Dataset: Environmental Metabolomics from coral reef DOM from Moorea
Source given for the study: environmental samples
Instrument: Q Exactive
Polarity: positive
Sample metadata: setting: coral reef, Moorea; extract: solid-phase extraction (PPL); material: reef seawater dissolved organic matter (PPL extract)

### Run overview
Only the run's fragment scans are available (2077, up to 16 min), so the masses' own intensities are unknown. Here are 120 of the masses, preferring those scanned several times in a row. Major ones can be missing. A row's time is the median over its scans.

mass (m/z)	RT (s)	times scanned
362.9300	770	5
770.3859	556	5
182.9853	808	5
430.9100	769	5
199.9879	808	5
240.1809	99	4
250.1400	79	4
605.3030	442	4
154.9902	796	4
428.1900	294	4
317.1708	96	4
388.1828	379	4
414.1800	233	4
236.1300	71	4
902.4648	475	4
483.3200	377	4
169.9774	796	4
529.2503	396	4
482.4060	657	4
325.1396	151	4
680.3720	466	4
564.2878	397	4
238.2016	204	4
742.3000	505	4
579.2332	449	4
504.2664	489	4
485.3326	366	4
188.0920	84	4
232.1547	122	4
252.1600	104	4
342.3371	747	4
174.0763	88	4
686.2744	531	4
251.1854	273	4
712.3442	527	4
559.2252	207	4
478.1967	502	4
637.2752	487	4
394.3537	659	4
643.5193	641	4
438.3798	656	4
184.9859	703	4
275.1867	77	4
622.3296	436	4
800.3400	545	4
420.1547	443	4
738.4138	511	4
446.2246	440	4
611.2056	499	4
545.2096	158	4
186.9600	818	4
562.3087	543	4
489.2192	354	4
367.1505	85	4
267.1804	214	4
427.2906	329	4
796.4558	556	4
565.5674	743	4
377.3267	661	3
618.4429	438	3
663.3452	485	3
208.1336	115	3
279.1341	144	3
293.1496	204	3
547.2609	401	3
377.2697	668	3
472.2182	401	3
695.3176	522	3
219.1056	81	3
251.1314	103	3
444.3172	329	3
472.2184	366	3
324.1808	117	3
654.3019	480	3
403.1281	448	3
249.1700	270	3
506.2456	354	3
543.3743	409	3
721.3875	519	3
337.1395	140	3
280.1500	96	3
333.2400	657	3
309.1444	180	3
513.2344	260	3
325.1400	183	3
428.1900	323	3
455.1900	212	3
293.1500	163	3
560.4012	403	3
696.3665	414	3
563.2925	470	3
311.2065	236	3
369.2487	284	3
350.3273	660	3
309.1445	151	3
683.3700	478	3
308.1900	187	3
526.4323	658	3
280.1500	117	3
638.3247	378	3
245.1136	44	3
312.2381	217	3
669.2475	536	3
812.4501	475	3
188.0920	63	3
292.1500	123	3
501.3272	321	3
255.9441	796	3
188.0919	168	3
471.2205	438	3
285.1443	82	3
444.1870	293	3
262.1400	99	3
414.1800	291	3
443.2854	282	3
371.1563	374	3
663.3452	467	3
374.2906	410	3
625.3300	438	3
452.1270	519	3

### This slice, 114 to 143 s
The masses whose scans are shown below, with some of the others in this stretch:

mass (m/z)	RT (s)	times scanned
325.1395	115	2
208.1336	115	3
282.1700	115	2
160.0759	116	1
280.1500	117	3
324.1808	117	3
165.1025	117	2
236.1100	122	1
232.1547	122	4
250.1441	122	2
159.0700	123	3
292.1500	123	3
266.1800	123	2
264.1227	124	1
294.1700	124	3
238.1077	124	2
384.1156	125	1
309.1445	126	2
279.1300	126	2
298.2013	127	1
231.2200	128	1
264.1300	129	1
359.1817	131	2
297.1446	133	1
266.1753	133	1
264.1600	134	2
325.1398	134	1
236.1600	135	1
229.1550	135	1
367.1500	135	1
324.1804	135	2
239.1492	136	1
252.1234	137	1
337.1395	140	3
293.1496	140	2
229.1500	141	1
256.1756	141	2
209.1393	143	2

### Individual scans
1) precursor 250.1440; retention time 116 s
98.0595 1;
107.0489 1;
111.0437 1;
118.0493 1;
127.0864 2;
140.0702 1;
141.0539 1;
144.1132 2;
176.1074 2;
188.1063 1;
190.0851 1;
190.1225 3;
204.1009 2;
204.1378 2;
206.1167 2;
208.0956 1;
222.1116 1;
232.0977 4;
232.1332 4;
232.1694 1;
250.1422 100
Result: Neutral losses: H2O to 232.1332, CH2O2 to 204.1378, C2H6O to 204.1009, C2H4O2 to 190.1225. By mass alone: 144.1132 C6H14N3O+, 127.0864 C6H11N2O+, 111.0437 C6H7O2+, 107.0489 C7H7O+.

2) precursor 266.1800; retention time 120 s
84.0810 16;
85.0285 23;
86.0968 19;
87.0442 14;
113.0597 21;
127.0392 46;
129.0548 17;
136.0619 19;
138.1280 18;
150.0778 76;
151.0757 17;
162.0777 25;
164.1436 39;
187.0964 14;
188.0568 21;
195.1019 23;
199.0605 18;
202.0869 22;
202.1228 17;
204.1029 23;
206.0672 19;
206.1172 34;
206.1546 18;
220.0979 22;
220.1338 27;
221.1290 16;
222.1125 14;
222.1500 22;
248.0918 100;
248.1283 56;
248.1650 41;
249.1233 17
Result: By mass alone: 86.0968 C5H12N+. Commonly read as 86.0968 (leucine or isoleucine immonium), though other structures fit.

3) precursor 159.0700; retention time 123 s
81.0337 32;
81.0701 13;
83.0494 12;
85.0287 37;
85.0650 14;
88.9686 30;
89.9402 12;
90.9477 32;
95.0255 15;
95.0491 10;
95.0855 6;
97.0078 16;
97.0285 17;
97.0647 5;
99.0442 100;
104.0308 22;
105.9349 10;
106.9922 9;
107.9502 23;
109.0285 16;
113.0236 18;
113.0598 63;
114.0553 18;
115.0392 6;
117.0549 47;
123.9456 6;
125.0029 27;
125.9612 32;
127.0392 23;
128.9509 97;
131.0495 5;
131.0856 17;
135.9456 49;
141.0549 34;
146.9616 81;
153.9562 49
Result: Reads as inorganic or metal-containing ion. This scan alone may not settle the call. Confidence 0.78.

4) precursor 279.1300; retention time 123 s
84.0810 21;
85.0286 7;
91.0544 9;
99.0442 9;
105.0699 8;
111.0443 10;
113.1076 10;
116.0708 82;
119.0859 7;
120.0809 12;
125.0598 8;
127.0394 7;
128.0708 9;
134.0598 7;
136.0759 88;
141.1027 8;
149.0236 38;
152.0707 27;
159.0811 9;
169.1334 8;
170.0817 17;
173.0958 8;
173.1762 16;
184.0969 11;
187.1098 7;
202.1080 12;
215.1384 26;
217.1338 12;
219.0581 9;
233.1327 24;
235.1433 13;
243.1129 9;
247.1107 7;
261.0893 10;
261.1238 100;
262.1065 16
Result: By mass alone: 169.1334 C9H17N2O+, 152.0707 C8H10NO2+, 141.1027 C7H13N2O+, 136.0759 C8H10NO+, 128.0708 C6H10NO2+, 127.0394 C6H7O3+, 125.0598 C7H9O2+, 120.0809 C8H10N+, 119.0859 C9H11+, 116.0708 C5H10NO2+, 113.1076 C6H13N2+, 111.0443 C6H7O2+, 105.0699 C8H9+, 99.0442 C5H7O2+, 91.0544 C7H7+, 85.0286 C4H5O2+, 84.0810 C5H10N+. Commonly read as 136.0759 (tyrosine immonium), 84.0810 (lysine or pipecolate immonium), though other structures fit.

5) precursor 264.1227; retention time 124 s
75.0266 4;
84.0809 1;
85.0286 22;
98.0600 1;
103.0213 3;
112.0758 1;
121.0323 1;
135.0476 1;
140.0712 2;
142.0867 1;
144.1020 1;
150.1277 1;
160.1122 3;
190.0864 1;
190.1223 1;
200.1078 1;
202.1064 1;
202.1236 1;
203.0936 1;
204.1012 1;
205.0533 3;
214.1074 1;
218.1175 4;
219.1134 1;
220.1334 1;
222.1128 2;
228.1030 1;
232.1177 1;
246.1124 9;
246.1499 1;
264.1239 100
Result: Best ion formula, uncertain: C14H18NO4+. This scan alone may not settle the call. Confidence 0.81.
Fragment ions: 85.0286 C4H5O2+ (loss of C10H13NO2) | 140.0712 C7H10NO2+ (loss of C7H8O2) | 144.1020 C7H14NO2+ (loss of C7H4O2) | 150.1277 C10H16N+ (loss of C4H2O4) | 160.1122 C11H14N+ (loss of C3H4O4) | 204.1012 C12H14NO2+ (loss of C2H4O2) | 218.1175 C13H16NO2+ (loss of CH2O2) | 220.1334 C13H18NO2+ (loss of CO2) | 222.1128 C12H16NO3+ (loss of C2H2O) | 228.1030 C14H14NO2+ (loss of 2 H2O) | 246.1124 C14H16NO3+ (loss of H2O) | 264.1239 precursor

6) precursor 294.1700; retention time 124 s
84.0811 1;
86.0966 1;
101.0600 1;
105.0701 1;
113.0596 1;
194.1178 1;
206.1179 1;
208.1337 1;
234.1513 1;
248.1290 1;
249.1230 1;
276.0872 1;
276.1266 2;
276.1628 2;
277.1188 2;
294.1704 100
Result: Best ion formula, uncertain: C16H24NO4+. This scan alone may not settle the call.

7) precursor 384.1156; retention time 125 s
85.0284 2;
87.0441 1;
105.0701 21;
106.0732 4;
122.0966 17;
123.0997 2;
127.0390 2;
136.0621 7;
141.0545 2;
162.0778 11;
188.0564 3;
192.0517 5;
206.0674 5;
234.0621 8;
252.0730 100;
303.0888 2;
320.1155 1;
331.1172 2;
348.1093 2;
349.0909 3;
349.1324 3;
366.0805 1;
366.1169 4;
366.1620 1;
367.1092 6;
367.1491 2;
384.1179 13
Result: Tentative: S-N6-succinyladenosine (C14H17N5O8, [M+H]+), O=C(O)CC(Nc1ncnc2c1ncn2C1OC(CO)C(O)C1O)C(=O)O, or a close isomer. Class: Purine nucleosides.
Fragment ions: 85.0284 C4H5O2+ | 136.0621 C5H6N5+ | 162.0778 C7H8N5+ | 192.0517 C7H6N5O2+ (loss of C7H12O6) | 206.0674 C8H8N5O2+ (loss of C6H10O6) | 234.0621 C9H8N5O3+ (loss of C5H10O5) | 252.0730 C9H10N5O4+ (loss of C5H8O4) | 384.1179 precursor

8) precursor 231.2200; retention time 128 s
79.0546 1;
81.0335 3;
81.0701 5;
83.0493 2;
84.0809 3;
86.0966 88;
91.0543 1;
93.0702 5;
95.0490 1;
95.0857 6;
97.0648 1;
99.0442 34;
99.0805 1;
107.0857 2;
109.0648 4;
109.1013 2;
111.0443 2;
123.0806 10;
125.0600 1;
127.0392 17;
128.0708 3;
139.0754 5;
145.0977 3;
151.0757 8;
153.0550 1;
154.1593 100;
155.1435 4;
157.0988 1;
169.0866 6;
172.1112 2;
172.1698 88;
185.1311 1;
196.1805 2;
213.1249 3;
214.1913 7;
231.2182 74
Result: By mass alone: 172.1698 C10H22NO+, 154.1593 C10H20N+, 86.0966 C5H12N+. Commonly read as 86.0966 (leucine or isoleucine immonium), though other structures fit.

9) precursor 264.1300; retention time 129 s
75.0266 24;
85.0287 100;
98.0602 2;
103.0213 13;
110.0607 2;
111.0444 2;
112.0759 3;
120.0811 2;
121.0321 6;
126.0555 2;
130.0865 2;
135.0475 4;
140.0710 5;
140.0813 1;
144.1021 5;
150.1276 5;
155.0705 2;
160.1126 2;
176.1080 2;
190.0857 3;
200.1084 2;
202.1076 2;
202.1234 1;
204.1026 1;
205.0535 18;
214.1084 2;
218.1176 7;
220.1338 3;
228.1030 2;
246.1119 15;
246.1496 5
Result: Not annotated.

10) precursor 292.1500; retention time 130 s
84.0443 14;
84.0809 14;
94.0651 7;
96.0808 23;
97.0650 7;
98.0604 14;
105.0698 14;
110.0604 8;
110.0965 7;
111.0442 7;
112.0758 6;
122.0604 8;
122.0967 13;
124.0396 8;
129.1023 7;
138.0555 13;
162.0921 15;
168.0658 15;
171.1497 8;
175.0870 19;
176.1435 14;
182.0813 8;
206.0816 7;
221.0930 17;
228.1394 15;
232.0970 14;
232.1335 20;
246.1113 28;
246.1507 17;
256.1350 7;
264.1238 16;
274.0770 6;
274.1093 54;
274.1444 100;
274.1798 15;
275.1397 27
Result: By mass alone: 129.1023 C6H13N2O+, 122.0967 C8H12N+, 122.0604 C7H8NO+, 112.0758 C6H10NO+, 111.0442 C6H7O2+, 110.0965 C7H12N+, 110.0604 C6H8NO+, 105.0698 C8H9+, 98.0604 C5H8NO+, 97.0650 C6H9O+, 96.0808 C6H10N+, 94.0651 C6H8N+, 84.0809 C5H10N+, 84.0443 C4H6NO+.

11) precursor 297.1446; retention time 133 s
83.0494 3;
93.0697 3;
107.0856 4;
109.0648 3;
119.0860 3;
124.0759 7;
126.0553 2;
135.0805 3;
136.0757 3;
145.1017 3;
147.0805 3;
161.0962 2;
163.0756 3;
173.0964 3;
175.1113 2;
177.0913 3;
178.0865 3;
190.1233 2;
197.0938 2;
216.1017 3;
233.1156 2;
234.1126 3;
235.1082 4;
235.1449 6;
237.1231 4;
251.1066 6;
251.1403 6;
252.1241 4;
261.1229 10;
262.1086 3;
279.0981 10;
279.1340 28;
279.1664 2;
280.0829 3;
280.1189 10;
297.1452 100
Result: Ion formula C14H21N2O5+; adduct and structure open. Confidence 0.99.
Fragment ions: 83.0494 C5H7O+ | 93.0697 C7H9+ | 107.0856 C8H11+ (loss of C6H10N2O5) | 109.0648 C7H9O+ (loss of C7H12N2O4) | 119.0860 C9H11+ (loss of C5H10N2O5) | 124.0759 C7H10NO+ (loss of C7H11NO4) | 126.0553 C6H8NO2+ (loss of C8H13NO3) | 135.0805 C9H11O+ (loss of C5H10N2O4) | 136.0757 C8H10NO+ (loss of C6H11NO4) | 145.1017 C11H13+ (loss of C3H8N2O5) | 147.0805 C10H11O+ (loss of C4H10N2O4) | 161.0962 C11H13O+ (loss of C3H8N2O4) | 163.0756 C10H11O2+ (loss of C4H10N2O3) | 173.0964 C12H13O+ (loss of C2H8N2O4) | 175.1113 C12H15O+ (loss of C2H6N2O4) | 177.0913 C11H13O2+ (loss of C3H8N2O3) | 178.0865 C10H12NO2+ (loss of C4H9NO3) | 190.1233 C12H16NO+ (loss of C2H5NO4) | 216.1017 C13H14NO2+ | 234.1126 C13H16NO3+ (loss of CH5NO2) | 235.1082 C12H15N2O3+ (loss of C2H6O2) | 235.1449 C13H19N2O2+ (loss of CH2O3) | 237.1231 C12H17N2O3+ (loss of C2H4O2) | 252.1241 C13H18NO4+ (loss of CH3NO) | 261.1229 C14H17N2O3+ (loss of 2 H2O) | 262.1086 C14H16NO4+ (loss of H2O + NH3) | 279.1340 C14H19N2O4+ (loss of H2O) | 280.1189 C14H18NO5+ (loss of NH3) | 297.1452 precursor

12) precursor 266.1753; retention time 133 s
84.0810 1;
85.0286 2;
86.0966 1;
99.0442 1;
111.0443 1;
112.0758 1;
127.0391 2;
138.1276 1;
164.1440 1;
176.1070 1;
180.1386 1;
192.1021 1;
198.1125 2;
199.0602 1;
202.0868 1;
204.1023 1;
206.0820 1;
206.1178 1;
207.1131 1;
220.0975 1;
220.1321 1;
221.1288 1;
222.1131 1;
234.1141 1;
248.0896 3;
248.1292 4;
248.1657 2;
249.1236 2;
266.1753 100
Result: Best ion formula, uncertain: C15H24NO3+. Confidence 0.89.
Fragment ions: 84.0810 C5H10N+ (loss of C10H14O3) | 85.0286 C4H5O2+ (loss of C11H19NO) | 86.0966 C5H12N+ (loss of C10H12O3) | 99.0442 C5H7O2+ (loss of C10H17NO) | 111.0443 C6H7O2+ (loss of C9H17NO) | 112.0758 C6H10NO+ (loss of C9H14O2) | 127.0391 C6H7O3+ (loss of C9H17N) | 138.1276 C9H16N+ (loss of C6H8O3) | 164.1440 C11H18N+ (loss of C4H6O3) | 176.1070 C11H14NO+ (loss of C4H10O2) | 180.1386 C11H18NO+ (loss of C4H6O2) | 192.1021 C11H14NO2+ (loss of C4H10O) | 198.1125 C10H16NO3+ (loss of C5H8) | 204.1023 C12H14NO2+ | 206.1178 C12H16NO2+ (loss of C3H8O) | 222.1131 C12H16NO3+ (loss of C3H8) | 248.1657 C15H22NO2+ (loss of H2O) | 266.1753 precursor

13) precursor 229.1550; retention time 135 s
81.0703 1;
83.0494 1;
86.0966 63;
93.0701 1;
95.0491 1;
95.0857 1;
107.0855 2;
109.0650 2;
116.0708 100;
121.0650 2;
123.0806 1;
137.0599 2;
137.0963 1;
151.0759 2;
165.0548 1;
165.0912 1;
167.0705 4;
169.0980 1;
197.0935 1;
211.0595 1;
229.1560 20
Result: Ion C11H21N2O3+, likely [M+H]+ of C11H20N2O3; structure open. Confidence 0.99. Class: Carboxylic acids and derivatives.
Ranked candidates for C11H20N2O3 [M+H]+: H-Ile-Pro-OH, CCC(C)C(N)C(=O)N1CCCC1C(=O)O: 0.17 | Leucylproline, CC(C)CC(N)C(=O)N1CCCC1C(=O)O: 0.14 | not listed: 0.69
Fragment ions: 86.0966 C5H12N+ (loss of C6H9NO3) | 116.0708 C5H10NO2+ (loss of C6H11NO) | 229.1560 precursor

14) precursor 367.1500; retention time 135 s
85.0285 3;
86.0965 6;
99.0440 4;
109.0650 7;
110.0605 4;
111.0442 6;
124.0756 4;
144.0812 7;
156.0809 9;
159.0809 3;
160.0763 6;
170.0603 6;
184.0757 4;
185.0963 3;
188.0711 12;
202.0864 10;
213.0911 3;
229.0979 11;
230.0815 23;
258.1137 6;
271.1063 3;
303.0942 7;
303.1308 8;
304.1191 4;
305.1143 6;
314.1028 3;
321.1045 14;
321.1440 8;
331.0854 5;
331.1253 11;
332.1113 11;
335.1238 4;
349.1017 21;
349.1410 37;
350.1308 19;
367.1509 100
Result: Ion C17H23N2O7+, likely [M+H]+ of C17H22N2O7; structure open. Confidence 0.93.
Fragment ions: 85.0285 C4H5O2+ | 86.0965 C5H12N+ | 99.0440 C5H7O2+ | 109.0650 C7H9O+ | 110.0605 C6H8NO+ | 111.0442 C6H7O2+ | 124.0756 C7H10NO+ | 144.0812 C10H10N+ | 156.0809 C11H10N+ | 159.0809 C11H11O+ | 160.0763 C10H10NO+ | 170.0603 C11H8NO+ (loss of C6H15NO6) | 184.0757 C12H10NO+ (loss of C5H13NO6) | 185.0963 C13H13O+ (loss of C4H10N2O6) | 188.0711 C11H10NO2+ (loss of C6H13NO5) | 202.0864 C12H12NO2+ (loss of C5H11NO5) | 213.0911 C14H13O2+ (loss of C3H10N2O5) | 229.0979 C13H13N2O2+ (loss of C4H10O5) | 230.0815 C13H12NO3+ (loss of C4H11NO4) | 258.1137 C15H16NO3+ (loss of C2H7NO4) | 303.1308 C13H21NO7+• | 304.1191 C16H18NO5+ (loss of CH5NO2) | 305.1143 C15H17N2O5+ (loss of C2H6O2) | 314.1028 C17H16NO5+ (loss of 2 H2O + NH3) | 321.1440 C16H21N2O5+ (loss of CH2O2) | 335.1238 C16H19N2O6+ (loss of CH4O) | 349.1410 C17H21N2O6+ (loss of H2O) | 367.1509 precursor

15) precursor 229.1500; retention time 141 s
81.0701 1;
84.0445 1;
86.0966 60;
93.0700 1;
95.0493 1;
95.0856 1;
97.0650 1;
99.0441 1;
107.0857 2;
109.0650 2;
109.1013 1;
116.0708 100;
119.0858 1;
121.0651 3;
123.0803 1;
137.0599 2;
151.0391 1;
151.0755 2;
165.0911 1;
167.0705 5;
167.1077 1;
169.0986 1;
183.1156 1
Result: By mass alone: 86.0966 C5H12N+. Commonly read as 86.0966 (leucine or isoleucine immonium), though other structures fit.

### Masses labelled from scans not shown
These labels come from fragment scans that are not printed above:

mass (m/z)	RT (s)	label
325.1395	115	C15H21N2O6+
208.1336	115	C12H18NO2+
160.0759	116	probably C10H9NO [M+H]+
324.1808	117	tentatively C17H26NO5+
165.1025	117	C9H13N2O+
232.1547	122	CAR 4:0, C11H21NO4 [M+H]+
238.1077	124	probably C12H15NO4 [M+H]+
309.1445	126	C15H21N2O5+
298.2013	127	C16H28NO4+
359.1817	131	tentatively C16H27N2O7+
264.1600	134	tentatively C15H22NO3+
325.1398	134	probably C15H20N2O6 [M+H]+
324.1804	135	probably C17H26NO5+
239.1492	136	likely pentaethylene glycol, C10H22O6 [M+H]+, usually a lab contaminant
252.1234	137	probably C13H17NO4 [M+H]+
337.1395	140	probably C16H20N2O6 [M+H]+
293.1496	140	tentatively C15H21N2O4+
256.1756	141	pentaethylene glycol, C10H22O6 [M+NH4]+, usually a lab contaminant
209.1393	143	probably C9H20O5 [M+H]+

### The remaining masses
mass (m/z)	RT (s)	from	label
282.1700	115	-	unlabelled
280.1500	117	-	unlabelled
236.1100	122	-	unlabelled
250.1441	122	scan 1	unlabelled
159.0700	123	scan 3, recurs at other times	probably an inorganic or metal-containing ion (perhaps background, or a peak's tail)
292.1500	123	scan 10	unlabelled
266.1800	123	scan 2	unlabelled
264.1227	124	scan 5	tentatively C14H18NO4+
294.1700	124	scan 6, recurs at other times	tentatively C16H24NO4+ (perhaps background, or a peak's tail)
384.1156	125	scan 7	tentatively S-N6-succinyladenosine or an isomer, C14H17N5O8 [M+H]+
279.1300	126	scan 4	unlabelled
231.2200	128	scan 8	unlabelled
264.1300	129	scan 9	unlabelled
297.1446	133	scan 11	C14H21N2O5+
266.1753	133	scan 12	tentatively C15H24NO3+
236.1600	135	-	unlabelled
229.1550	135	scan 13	probably C11H20N2O3 [M+H]+
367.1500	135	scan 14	probably C17H22N2O7 [M+H]+
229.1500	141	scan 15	unlabelled